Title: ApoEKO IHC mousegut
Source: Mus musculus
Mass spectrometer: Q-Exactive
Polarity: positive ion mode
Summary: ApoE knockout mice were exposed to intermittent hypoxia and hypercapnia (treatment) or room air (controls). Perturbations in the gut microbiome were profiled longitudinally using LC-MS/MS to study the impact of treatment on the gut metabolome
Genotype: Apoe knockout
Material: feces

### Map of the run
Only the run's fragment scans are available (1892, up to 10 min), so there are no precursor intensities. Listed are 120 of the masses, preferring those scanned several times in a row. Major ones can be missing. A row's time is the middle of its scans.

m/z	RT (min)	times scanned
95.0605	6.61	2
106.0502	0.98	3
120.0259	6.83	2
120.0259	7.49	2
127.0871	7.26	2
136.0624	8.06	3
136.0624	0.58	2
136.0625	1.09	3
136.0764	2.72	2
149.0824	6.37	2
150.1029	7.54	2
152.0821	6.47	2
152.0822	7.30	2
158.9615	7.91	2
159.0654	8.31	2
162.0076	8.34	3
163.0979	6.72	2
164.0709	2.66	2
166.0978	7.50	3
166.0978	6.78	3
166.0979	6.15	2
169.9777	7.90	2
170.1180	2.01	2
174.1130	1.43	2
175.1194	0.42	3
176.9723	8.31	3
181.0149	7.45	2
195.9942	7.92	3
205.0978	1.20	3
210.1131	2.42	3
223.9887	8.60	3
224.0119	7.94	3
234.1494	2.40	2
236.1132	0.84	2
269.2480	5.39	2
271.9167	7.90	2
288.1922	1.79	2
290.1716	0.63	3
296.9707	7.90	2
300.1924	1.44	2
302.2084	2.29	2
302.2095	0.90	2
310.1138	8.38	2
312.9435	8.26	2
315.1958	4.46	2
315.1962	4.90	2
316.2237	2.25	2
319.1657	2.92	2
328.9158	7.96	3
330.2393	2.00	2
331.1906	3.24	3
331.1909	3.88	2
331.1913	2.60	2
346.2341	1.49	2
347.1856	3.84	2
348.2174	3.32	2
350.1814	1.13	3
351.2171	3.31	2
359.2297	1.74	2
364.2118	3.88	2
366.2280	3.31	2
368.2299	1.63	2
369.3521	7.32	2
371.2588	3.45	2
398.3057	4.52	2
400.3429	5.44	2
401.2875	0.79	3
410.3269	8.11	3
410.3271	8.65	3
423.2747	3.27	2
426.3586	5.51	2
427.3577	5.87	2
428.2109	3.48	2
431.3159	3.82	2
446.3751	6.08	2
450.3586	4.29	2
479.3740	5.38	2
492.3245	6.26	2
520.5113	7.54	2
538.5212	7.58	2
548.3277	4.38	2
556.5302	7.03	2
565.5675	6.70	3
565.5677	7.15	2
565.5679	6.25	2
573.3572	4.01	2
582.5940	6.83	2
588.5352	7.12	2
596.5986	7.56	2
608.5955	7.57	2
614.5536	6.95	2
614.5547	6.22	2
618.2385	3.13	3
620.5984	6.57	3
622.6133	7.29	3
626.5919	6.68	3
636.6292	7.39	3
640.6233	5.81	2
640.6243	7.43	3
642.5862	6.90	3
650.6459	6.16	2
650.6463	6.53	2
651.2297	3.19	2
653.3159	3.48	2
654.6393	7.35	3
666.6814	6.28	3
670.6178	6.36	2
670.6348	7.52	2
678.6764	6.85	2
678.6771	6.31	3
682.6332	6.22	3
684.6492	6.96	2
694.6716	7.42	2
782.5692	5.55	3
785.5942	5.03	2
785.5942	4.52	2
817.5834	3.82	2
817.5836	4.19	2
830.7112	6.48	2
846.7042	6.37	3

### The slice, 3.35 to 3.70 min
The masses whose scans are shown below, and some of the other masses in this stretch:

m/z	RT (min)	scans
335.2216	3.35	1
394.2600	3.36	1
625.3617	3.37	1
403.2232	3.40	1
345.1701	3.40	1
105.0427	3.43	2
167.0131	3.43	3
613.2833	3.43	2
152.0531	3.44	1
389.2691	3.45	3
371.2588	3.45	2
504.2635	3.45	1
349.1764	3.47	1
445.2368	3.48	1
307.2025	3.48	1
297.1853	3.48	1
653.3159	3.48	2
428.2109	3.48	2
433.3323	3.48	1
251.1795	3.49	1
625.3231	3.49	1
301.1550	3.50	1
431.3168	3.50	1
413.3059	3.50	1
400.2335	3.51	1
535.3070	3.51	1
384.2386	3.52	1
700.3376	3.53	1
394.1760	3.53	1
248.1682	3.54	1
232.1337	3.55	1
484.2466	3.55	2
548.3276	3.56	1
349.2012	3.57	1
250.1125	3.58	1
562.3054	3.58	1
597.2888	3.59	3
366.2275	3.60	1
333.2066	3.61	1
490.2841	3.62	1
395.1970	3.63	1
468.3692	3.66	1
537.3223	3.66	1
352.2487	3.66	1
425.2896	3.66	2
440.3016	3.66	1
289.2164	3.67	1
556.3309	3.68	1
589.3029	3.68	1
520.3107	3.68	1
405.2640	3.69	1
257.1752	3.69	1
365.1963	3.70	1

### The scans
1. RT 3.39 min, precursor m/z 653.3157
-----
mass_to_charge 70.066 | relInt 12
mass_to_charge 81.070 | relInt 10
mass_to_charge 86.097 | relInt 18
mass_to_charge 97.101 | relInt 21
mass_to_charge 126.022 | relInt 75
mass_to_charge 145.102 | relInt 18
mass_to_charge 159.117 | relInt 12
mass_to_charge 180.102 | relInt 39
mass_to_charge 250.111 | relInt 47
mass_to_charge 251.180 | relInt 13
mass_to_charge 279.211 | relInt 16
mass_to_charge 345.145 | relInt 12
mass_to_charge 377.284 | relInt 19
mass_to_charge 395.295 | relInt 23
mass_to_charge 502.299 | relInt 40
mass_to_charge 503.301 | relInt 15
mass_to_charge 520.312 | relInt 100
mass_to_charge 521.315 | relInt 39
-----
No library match. No formula scored well. Low-mass fragments fit 159.117 C12H15+, 145.102 C11H13+, 97.101 C7H13+, 86.097 C5H12N+, 81.070 C6H9+, 70.066 C4H8N+. Often a marker: 86.097 (leucine or isoleucine immonium); isomers are possible.

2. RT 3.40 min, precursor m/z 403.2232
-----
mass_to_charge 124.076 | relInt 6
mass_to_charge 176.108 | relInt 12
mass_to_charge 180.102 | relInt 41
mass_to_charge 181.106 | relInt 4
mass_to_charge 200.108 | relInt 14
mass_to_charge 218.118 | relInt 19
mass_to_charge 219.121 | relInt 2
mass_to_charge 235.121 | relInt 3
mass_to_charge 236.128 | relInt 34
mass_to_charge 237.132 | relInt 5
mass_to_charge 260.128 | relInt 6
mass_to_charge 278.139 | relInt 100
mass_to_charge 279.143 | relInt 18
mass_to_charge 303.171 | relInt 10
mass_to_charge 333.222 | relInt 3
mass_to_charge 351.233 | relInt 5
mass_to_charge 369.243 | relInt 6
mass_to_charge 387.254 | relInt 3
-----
Ion C22H31N2O5+, likely [M+H]+ of C22H30N2O5; structure open. Another ion of the same compound would help confirm this.
Peaks: 124.076 = C7H10NO+; 176.108 = C11H14NO+; 180.102 = C10H14NO2+; 200.108 = C13H14NO+; 218.118 = C13H16NO2+; 236.128 = C13H18NO3+; 260.128 = C15H18NO3+; 278.139 = C15H20NO4+; 303.171 = C17H23N2O3+

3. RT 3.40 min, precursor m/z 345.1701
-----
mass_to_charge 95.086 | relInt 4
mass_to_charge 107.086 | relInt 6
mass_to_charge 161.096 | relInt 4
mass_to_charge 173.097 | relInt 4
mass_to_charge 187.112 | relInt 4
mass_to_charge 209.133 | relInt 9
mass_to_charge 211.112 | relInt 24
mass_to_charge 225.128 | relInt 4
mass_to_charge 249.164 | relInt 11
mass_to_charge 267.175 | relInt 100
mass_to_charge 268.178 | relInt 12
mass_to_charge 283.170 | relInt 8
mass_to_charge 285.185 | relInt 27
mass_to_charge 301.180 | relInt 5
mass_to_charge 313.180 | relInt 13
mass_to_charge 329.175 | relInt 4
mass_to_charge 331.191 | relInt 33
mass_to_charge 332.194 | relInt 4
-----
Tentative composition C20H25O5+.
Peaks: 95.086 = C7H11+; 107.086 = C8H11+; 161.096 = C11H13O+; 187.112 = C13H15O+; 209.133 = C16H17+; 211.112 = C15H15O+; 249.164 = C19H21+; 267.175 = C19H23O+; 283.170 = C19H23O2+; 301.180 = C19H25O3+

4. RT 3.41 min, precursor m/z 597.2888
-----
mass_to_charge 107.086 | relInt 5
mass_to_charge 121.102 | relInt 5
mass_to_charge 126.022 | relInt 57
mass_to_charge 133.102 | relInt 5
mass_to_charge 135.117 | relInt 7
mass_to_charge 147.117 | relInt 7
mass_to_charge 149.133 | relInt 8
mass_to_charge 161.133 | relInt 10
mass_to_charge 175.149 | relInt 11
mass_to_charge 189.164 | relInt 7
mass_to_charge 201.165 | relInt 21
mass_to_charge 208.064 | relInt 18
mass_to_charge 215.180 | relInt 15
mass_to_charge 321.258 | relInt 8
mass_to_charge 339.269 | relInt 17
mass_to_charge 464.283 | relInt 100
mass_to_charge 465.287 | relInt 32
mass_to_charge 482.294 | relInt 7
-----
Ion formula C26H49N2O9S2+; adduct and structure open. Likely class: Steroids and steroid derivatives.
Peaks: 107.086 = C8H11+; 121.102 = C9H13+; 126.022 = C2H8NO3S+; 133.102 = C10H13+; 135.117 = C10H15+; 147.117 = C11H15+; 149.133 = C11H17+; 161.133 = C12H17+; 175.149 = C13H19+; 189.164 = C14H21+; 201.165 = C15H21+; 208.064 = C7H14NO4S+; 215.180 = C16H23+; 339.269 = C24H35O+

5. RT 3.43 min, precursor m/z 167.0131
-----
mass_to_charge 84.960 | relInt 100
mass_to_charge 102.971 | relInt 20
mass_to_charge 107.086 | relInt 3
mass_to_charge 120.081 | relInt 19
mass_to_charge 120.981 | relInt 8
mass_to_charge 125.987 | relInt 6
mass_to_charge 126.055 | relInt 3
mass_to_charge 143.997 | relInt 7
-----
Reads as calcium adduct ion (CaC5H7N2O2+).

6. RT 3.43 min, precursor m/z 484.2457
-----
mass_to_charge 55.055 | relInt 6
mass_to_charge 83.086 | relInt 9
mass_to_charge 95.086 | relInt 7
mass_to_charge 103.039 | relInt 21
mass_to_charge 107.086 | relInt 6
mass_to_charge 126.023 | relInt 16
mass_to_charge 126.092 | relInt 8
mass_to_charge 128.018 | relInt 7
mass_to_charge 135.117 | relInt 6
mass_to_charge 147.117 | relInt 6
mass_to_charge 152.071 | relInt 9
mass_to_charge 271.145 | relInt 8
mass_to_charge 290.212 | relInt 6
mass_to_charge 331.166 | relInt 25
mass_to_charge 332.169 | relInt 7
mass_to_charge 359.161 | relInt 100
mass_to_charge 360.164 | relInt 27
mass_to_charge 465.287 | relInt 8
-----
Ion formula C26H34N3O6+; adduct and structure open. Likely class: Tetrapyrroles and derivatives. This scan alone may not settle the call.
Peaks: 55.055 = C4H7+; 83.086 = C6H11+; 95.086 = C7H11+; 103.039 = C4H7O3+; 107.086 = C8H11+; 126.092 = C7H12NO+; 135.117 = C10H15+; 147.117 = C11H15+; 152.071 = C8H10NO2+; 271.145 = C16H19N2O2+; 290.212 = C18H28NO2+; 331.166 = C18H23N2O4+; 359.161 = C19H23N2O5+

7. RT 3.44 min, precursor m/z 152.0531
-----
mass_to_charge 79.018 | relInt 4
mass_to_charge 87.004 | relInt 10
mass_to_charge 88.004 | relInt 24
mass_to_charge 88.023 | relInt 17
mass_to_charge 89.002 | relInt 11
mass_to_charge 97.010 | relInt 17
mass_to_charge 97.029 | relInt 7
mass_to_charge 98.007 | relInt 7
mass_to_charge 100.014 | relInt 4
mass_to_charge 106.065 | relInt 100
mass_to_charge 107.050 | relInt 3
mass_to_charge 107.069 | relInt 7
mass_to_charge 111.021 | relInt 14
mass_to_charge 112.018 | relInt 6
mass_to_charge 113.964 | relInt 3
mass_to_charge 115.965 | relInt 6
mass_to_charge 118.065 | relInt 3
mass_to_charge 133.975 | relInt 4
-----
Ion C8H10NS+, likely [M+H]+ of C8H9NS; structure open.
Peaks: 106.065 = C7H8N+

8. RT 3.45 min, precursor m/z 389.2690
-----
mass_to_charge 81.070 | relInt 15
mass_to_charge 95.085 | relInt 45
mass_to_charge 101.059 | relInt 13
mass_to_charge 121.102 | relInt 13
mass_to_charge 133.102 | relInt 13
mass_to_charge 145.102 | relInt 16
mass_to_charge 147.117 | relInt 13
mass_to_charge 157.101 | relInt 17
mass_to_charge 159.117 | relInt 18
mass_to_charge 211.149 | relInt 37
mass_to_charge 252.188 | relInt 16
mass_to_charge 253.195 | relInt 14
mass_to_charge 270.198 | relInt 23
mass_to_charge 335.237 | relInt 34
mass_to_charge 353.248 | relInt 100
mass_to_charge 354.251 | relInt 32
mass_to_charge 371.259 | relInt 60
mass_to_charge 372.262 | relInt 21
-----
Ion C24H37O4+, likely [M+H-2H2O]+ of C24H40O6; structure open. Likely class: Steroids and steroid derivatives.
Chance of each structure: 3beta,7alpha,12alpha-Trihydroxychol-5-en-24-oic Acid, CC(CCC(=O)O)C1CCC2C3C(O)C=C4CC(O)CCC4(C)C3CC(O)C12C as [M+H-H2O]+ (0.11); CC(CCC(=O)O)C1CCC2C3C(O)C(O)C4CC(O)CCC4(C)C3CC(O)C12C as [M+H-2H2O]+ (0.05); CC(CCC(=O)O)C1CCC2C3C(=O)C(O)C4CC(O)CCC4(C)C3CCC12C as [M+H-H2O]+ (0.04); something else (0.80)
Peaks: 81.070 = C6H9+; 95.085 = C7H11+; 101.059 = C5H9O2+; 121.102 = C9H13+; 133.102 = C10H13+; 145.102 = C11H13+; 147.117 = C11H15+; 157.101 = C12H13+; 159.117 = C12H15+; 211.149 = C16H19+; 252.188 = C19H24+•; 253.195 = C19H25+; 270.198 = C19H26O+•; 335.237 = C24H31O+; 353.248 = C24H33O2+; 371.259 = C24H35O3+

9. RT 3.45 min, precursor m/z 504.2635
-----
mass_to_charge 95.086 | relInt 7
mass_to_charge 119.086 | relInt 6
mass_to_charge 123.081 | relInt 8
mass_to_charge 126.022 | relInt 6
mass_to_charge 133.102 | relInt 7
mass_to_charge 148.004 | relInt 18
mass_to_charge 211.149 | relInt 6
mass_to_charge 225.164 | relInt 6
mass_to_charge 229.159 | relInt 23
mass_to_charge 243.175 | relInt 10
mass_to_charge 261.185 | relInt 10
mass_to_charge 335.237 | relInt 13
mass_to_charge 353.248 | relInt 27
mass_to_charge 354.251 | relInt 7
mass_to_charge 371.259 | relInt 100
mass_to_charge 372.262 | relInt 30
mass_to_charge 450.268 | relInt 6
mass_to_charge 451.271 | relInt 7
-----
Ion formula C24H42NO8S+; adduct and structure open.

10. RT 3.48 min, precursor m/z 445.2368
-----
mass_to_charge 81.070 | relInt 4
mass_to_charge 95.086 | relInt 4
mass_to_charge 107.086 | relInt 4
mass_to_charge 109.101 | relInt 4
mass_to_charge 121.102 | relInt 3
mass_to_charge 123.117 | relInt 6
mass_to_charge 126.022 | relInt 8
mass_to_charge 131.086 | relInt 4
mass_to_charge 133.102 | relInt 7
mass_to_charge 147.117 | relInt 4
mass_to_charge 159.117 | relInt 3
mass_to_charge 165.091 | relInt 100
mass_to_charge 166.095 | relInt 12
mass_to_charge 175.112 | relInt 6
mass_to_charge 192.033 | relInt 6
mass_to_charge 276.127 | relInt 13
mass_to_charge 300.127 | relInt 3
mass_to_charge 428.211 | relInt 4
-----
Tentative composition C21H37N2O6S+. Another ion of the same compound would help confirm this.
Peaks: 95.086 = C7H11+; 123.117 = C9H15+; 126.022 = C2H8NO3S+; 133.102 = C10H13+; 147.117 = C11H15+; 165.091 = C10H13O2+; 175.112 = C12H15O+; 192.033 = C6H10NO4S+; 276.127 = C12H22NO4S+

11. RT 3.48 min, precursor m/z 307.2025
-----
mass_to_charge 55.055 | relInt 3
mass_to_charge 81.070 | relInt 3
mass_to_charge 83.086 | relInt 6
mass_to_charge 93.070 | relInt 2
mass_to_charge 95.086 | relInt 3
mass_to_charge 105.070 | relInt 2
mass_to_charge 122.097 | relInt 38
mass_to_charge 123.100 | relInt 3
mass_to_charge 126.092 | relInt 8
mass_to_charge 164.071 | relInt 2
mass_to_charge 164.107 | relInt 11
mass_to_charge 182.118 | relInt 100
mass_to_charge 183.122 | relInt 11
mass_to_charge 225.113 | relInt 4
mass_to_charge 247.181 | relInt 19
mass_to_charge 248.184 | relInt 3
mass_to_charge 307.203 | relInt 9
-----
Tentative composition C17H27N2O3+.
Peaks: 83.086 = C6H11+; 122.097 = C8H12N+; 126.092 = C7H12NO+; 164.107 = C10H14NO+; 182.118 = C10H16NO2+; 247.181 = C15H23N2O+; 307.203 = C17H27N2O3+ precursor

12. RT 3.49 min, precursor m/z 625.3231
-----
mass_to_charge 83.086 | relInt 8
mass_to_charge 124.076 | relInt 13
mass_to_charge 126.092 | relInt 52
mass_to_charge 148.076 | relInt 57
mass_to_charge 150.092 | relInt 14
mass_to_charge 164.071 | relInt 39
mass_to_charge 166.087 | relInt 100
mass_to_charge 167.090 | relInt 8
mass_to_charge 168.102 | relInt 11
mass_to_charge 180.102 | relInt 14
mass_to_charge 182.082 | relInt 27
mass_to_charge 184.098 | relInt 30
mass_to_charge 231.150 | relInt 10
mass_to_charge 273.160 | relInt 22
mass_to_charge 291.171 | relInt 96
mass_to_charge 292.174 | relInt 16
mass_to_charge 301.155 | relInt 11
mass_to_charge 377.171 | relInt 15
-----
Tentative composition C33H45N4O8+.
Peaks: 83.086 = C6H11+; 124.076 = C7H10NO+; 126.092 = C7H12NO+; 148.076 = C9H10NO+; 150.092 = C9H12NO+; 164.071 = C9H10NO2+; 166.087 = C9H12NO2+; 168.102 = C9H14NO2+; 180.102 = C10H14NO2+; 182.082 = C9H12NO3+; 184.098 = C9H14NO3+; 231.150 = C14H19N2O+; 273.160 = C16H21N2O2+; 291.171 = C16H23N2O3+; 301.155 = C17H21N2O3+; 377.171 = C19H25N2O6+

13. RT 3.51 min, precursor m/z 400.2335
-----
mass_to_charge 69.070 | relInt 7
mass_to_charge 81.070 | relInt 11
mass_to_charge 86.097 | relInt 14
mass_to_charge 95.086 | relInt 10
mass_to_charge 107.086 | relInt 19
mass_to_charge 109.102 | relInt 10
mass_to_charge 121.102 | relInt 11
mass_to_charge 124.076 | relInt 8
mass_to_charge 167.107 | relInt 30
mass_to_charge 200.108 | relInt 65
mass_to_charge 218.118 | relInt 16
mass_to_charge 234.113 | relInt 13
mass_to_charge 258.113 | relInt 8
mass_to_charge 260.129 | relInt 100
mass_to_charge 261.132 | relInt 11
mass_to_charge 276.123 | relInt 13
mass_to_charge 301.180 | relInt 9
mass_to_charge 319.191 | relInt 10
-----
Tentative composition C20H34NO7+. This scan alone may not settle the call.
Peaks: 69.070 = C5H9+; 81.070 = C6H9+; 95.086 = C7H11+; 107.086 = C8H11+; 109.102 = C8H13+; 121.102 = C9H13+; 167.107 = C10H15O2+; 200.108 = C13H14NO+; 218.118 = C13H16NO2+; 301.180 = C19H25O3+; 319.191 = C19H27O4+

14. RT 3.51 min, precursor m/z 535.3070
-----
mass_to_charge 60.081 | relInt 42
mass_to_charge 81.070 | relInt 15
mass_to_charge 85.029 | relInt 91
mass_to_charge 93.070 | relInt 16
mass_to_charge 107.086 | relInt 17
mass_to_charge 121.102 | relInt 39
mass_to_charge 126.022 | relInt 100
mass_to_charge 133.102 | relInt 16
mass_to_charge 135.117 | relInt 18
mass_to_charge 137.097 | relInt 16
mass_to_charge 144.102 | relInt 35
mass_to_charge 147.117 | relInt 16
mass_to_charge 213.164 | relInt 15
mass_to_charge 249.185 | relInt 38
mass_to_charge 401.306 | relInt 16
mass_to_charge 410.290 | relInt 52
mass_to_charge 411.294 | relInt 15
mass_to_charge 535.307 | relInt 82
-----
Ion C25H47N2O8S+, likely [M+H]+ of C25H46N2O8S; structure open.
Chance of each structure for C25H46N2O8S [M+H]+: C[N+](C)(C)CC(CC(=O)[O-])OC(=O)CCCCCCCC=CCCCCCC(=O)NCCS(=O)(=O)O (in silico) (0.18); something else (0.82)
Peaks: 60.081 = C3H10N+; 81.070 = C6H9+; 85.029 = C4H5O2+; 93.070 = C7H9+; 107.086 = C8H11+; 121.102 = C9H13+; 126.022 = C2H8NO3S+; 133.102 = C10H13+; 135.117 = C10H15+; 137.097 = C9H13O+; 144.102 = C7H14NO2+; 147.117 = C11H15+; 213.164 = C16H21+; 249.185 = C16H25O2+; 410.290 = C23H40NO5+; 535.307 = C25H47N2O8S+ precursor

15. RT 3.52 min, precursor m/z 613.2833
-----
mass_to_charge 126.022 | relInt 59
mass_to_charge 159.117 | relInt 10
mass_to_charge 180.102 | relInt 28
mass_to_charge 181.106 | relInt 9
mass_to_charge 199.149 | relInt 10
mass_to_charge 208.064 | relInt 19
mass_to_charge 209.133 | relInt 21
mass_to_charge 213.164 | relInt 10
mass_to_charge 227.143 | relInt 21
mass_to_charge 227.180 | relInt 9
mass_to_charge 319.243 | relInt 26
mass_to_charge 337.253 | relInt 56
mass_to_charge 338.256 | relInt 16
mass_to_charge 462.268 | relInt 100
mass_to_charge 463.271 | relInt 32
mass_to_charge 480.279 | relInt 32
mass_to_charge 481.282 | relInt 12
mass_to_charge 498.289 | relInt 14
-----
Ion formula C26H49N2O10S2+; adduct and structure open.
Peaks: 126.022 = C2H8NO3S+; 159.117 = C12H15+; 180.102 = C10H14NO2+; 199.149 = C15H19+; 208.064 = C7H14NO4S+; 213.164 = C16H21+; 227.143 = C16H19O+; 227.180 = C17H23+

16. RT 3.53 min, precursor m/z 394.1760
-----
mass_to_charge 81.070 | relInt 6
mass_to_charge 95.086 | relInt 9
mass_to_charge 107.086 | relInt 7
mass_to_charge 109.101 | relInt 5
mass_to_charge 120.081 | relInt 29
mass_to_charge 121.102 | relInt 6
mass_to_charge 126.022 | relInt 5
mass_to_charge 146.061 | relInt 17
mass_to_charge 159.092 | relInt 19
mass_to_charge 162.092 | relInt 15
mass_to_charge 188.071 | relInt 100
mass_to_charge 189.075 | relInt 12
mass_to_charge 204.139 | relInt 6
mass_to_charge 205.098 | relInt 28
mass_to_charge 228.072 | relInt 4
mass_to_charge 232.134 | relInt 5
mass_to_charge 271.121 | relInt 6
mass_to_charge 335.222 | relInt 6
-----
Tentatively CC(=O)NC(Cc1ccccc1)C(=O)NC(Cc1c[nH]c2ccccc12)C(=O)O or a related isomer (C22H23N3O4, [M+H]+). Likely class: Carboxylic acids and derivatives.
Peaks: 81.070 = C6H9+; 95.086 = C7H11+; 107.086 = C8H11+; 109.101 = C8H13+; 120.081 = C8H10N+; 121.102 = C9H13+; 146.061 = C9H8NO+; 159.092 = C10H11N2+; 162.092 = C10H12NO+; 188.071 = C11H10NO2+; 204.139 = C13H18NO+; 205.098 = C11H13N2O2+; 232.134 = C14H18NO2+

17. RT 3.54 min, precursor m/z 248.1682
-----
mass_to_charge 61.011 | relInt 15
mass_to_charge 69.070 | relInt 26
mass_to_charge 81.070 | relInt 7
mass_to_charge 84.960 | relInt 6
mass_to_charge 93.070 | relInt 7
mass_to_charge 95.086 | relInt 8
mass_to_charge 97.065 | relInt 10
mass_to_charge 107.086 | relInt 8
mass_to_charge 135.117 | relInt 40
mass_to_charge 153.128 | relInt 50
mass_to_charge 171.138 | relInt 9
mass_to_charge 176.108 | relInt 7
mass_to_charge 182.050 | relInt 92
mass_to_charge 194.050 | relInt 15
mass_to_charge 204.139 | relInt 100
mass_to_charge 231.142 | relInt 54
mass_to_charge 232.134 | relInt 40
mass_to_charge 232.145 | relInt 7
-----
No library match. No formula scored well. Mass differences fit NH3 to 231.142. Low-mass fragments fit 171.138 C10H19O2+, 69.070 C5H9+.

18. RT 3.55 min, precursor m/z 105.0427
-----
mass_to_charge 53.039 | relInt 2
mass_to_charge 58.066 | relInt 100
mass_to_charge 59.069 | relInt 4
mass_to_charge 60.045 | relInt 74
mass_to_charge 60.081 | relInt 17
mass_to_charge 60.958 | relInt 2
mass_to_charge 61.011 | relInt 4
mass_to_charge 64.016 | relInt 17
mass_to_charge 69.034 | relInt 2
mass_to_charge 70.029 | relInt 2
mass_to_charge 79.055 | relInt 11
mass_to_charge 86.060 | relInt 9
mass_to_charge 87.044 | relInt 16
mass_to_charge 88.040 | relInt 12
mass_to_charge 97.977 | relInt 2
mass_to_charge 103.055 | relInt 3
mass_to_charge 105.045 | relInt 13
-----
Ion formula C4H6N2Na+; adduct and structure open. Another ion of the same compound would help confirm this. Some main peaks are unassigned, so the spectrum may be mixed.

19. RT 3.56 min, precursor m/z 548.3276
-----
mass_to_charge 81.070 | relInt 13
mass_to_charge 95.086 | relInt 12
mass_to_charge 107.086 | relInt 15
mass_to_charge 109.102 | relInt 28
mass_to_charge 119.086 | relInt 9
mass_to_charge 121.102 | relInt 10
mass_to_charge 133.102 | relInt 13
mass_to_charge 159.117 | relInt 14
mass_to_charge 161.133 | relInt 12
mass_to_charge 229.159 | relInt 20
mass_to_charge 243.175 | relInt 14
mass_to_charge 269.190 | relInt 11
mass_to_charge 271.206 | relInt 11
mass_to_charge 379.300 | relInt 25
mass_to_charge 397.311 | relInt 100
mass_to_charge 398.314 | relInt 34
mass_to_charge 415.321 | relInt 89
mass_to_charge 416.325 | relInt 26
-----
Ion C27H50NO8S+, likely [M+NH4]+ of C27H46O8S; structure open.

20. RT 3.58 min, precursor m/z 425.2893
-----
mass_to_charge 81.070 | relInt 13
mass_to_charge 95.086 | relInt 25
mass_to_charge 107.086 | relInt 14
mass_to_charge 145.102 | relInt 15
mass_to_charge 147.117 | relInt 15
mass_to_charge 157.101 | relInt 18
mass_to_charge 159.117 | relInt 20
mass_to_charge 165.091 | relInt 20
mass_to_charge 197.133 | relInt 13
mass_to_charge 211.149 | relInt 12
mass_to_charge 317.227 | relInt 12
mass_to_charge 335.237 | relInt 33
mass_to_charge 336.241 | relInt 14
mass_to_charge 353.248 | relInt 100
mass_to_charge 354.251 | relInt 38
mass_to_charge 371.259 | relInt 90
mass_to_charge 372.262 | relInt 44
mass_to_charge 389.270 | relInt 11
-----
Tentative composition C24H41O6+.
Peaks: 81.070 = C6H9+; 95.086 = C7H11+; 107.086 = C8H11+; 145.102 = C11H13+; 147.117 = C11H15+; 157.101 = C12H13+; 159.117 = C12H15+; 165.091 = C10H13O2+; 197.133 = C15H17+; 211.149 = C16H19+; 335.237 = C24H31O+; 353.248 = C24H33O2+; 371.259 = C24H35O3+; 389.270 = C24H37O4+

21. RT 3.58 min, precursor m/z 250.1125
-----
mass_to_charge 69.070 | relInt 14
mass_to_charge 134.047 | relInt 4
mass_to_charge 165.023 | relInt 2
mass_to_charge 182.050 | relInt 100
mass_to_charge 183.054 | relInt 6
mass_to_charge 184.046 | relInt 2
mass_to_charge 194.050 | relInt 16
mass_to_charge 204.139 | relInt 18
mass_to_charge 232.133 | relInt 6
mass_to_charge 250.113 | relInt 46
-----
[M+H]+ of C11H15N5S; best candidate, uncertain: N-(3-methylbut-2-enyl)-2-methylsulfanyl-7H-purin-6-amine, CSc1nc(NCC=C(C)C)c2[nH]cnc2n1. Likely class: Imidazopyrimidines.
Chance of each structure for C11H15N5S [M+H]+: N-(3-methylbut-2-enyl)-2-methylsulfanyl-7H-purin-6-amine, CSc1nc(NCC=C(C)C)c2[nH]cnc2n1 (0.69); something else (0.31)
Peaks: 69.070 = C5H9+; 182.050 = C6H8N5S+; 194.050 = C7H8N5S+; 250.113 = C11H16N5S+ precursor

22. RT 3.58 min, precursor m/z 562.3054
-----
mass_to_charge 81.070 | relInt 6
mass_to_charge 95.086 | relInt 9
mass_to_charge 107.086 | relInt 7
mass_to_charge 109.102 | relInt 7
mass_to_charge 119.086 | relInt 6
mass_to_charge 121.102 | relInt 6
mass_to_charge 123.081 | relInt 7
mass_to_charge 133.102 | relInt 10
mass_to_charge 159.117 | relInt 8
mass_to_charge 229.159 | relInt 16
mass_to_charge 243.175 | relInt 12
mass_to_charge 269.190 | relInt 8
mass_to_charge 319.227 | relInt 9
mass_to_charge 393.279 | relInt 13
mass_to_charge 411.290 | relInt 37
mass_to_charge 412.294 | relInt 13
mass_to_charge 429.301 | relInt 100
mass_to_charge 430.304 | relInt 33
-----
Ion C27H48NO9S+, likely [M+NH4]+ of C27H44O9S; structure open.

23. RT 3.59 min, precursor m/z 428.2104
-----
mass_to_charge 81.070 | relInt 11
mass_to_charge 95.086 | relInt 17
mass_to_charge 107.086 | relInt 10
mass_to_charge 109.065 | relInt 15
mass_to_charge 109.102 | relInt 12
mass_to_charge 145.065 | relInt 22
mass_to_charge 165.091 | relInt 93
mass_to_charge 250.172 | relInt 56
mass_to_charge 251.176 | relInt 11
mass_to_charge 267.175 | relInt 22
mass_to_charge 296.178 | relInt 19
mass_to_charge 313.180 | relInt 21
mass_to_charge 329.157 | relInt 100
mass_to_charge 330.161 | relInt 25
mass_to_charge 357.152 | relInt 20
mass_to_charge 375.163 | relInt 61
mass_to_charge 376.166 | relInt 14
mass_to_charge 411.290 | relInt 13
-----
Tentative composition C21H34NO6S+. This scan alone may not settle the call.
Peaks: 81.070 = C6H9+; 95.086 = C7H11+; 107.086 = C8H11+; 109.065 = C7H9O+; 109.102 = C8H13+; 145.065 = C10H9O+; 165.091 = C10H13O2+; 250.172 = C19H22+•; 267.175 = C19H23O+; 296.178 = C20H24O2+•; 313.180 = C20H25O3+; 329.157 = C20H25O2S+; 357.152 = C21H25O3S+; 375.163 = C21H27O4S+

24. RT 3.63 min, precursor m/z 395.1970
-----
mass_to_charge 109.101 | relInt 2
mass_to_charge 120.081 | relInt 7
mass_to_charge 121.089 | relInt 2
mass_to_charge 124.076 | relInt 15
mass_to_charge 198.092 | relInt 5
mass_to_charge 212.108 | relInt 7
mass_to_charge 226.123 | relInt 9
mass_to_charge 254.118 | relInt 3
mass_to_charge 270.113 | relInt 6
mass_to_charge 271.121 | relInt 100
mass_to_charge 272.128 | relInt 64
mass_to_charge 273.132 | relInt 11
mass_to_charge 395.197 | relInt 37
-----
Tentative composition C23H27N2O4+.
Peaks: 120.081 = C8H10N+; 124.076 = C7H10NO+; 198.092 = C13H12NO+; 212.108 = C14H14NO+; 226.123 = C15H16NO+; 270.113 = C16H16NO3+; 271.121 = C16H17NO3+•; 272.128 = C16H18NO3+; 395.197 = C23H27N2O4+ precursor

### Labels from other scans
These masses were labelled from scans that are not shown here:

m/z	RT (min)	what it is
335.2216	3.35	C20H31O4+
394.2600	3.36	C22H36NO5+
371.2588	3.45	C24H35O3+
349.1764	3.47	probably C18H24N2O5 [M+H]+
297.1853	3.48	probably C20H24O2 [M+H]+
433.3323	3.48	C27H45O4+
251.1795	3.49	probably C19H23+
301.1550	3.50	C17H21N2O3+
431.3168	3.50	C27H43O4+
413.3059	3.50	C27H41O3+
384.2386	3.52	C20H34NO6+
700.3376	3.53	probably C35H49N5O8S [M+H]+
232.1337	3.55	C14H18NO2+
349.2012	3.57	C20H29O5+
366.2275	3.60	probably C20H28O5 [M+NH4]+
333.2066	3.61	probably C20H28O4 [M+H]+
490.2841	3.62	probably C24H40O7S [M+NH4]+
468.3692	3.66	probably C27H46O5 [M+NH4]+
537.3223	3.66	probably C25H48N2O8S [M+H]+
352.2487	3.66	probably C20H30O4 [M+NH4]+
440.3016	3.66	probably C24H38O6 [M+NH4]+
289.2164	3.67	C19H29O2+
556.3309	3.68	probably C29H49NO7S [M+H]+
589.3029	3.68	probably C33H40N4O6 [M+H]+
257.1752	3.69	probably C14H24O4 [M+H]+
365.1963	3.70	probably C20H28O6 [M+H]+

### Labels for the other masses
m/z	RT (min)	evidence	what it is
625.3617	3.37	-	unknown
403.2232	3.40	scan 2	probably C22H30N2O5 [M+H]+
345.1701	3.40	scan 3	tentatively C20H25O5+
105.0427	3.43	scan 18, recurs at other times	probably C4H6N2Na+ (the spectrum may be mixed) (perhaps background, or a peak's tail)
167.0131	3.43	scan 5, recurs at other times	probably a calcium adduct ion (perhaps background, or a peak's tail)
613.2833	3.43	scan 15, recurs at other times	C26H49N2O10S2+ (perhaps background, or a peak's tail)
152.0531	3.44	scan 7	probably C8H9NS [M+H]+
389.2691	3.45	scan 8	probably C24H40O6 [M+H-2H2O]+
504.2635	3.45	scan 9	probably C24H42NO8S+
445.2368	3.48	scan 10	tentatively C21H37N2O6S+
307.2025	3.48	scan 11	tentatively C17H27N2O3+
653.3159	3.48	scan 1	unknown
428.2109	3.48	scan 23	tentatively C21H34NO6S+
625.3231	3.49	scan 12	tentatively C33H45N4O8+
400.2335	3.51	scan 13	tentatively C20H34NO7+
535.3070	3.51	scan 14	probably C25H46N2O8S [M+H]+
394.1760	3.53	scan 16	tentatively CC(=O)NC(Cc1ccccc1)C(=O)NC(Cc1c[nH]c2ccccc12)C(=O)O or an isomer, C22H23N3O4 [M+H]+
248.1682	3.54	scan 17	unknown
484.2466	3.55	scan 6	probably C26H34N3O6+
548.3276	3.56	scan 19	probably C27H46O8S [M+NH4]+
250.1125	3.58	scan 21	tentatively N-(3-methylbut-2-enyl)-2-methylsulfanyl-7H-purin-6-amine, C11H15N5S [M+H]+
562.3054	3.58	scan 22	probably C27H44O9S [M+NH4]+
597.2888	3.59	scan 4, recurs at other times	C26H49N2O9S2+ (perhaps background, or a peak's tail)
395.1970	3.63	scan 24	tentatively C23H27N2O4+
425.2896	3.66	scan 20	tentatively C24H41O6+
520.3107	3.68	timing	probably [M+H-2H2O]+ of the molecule that gives 556.3309 (C29H49NO7S)
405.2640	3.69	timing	probably [M+H-H2O]+ of the molecule that gives 440.3016 (C24H38O6)

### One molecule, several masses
- At 3.66 min, 2 masses probably come from one molecule, C24H38O6: 440.3016 [M+NH4]+ and 405.2640 [M+H-H2O]+.
- At 3.68 min, 2 masses probably come from one molecule, C29H49NO7S: 556.3309 [M+H]+ and 520.3107 [M+H-2H2O]+.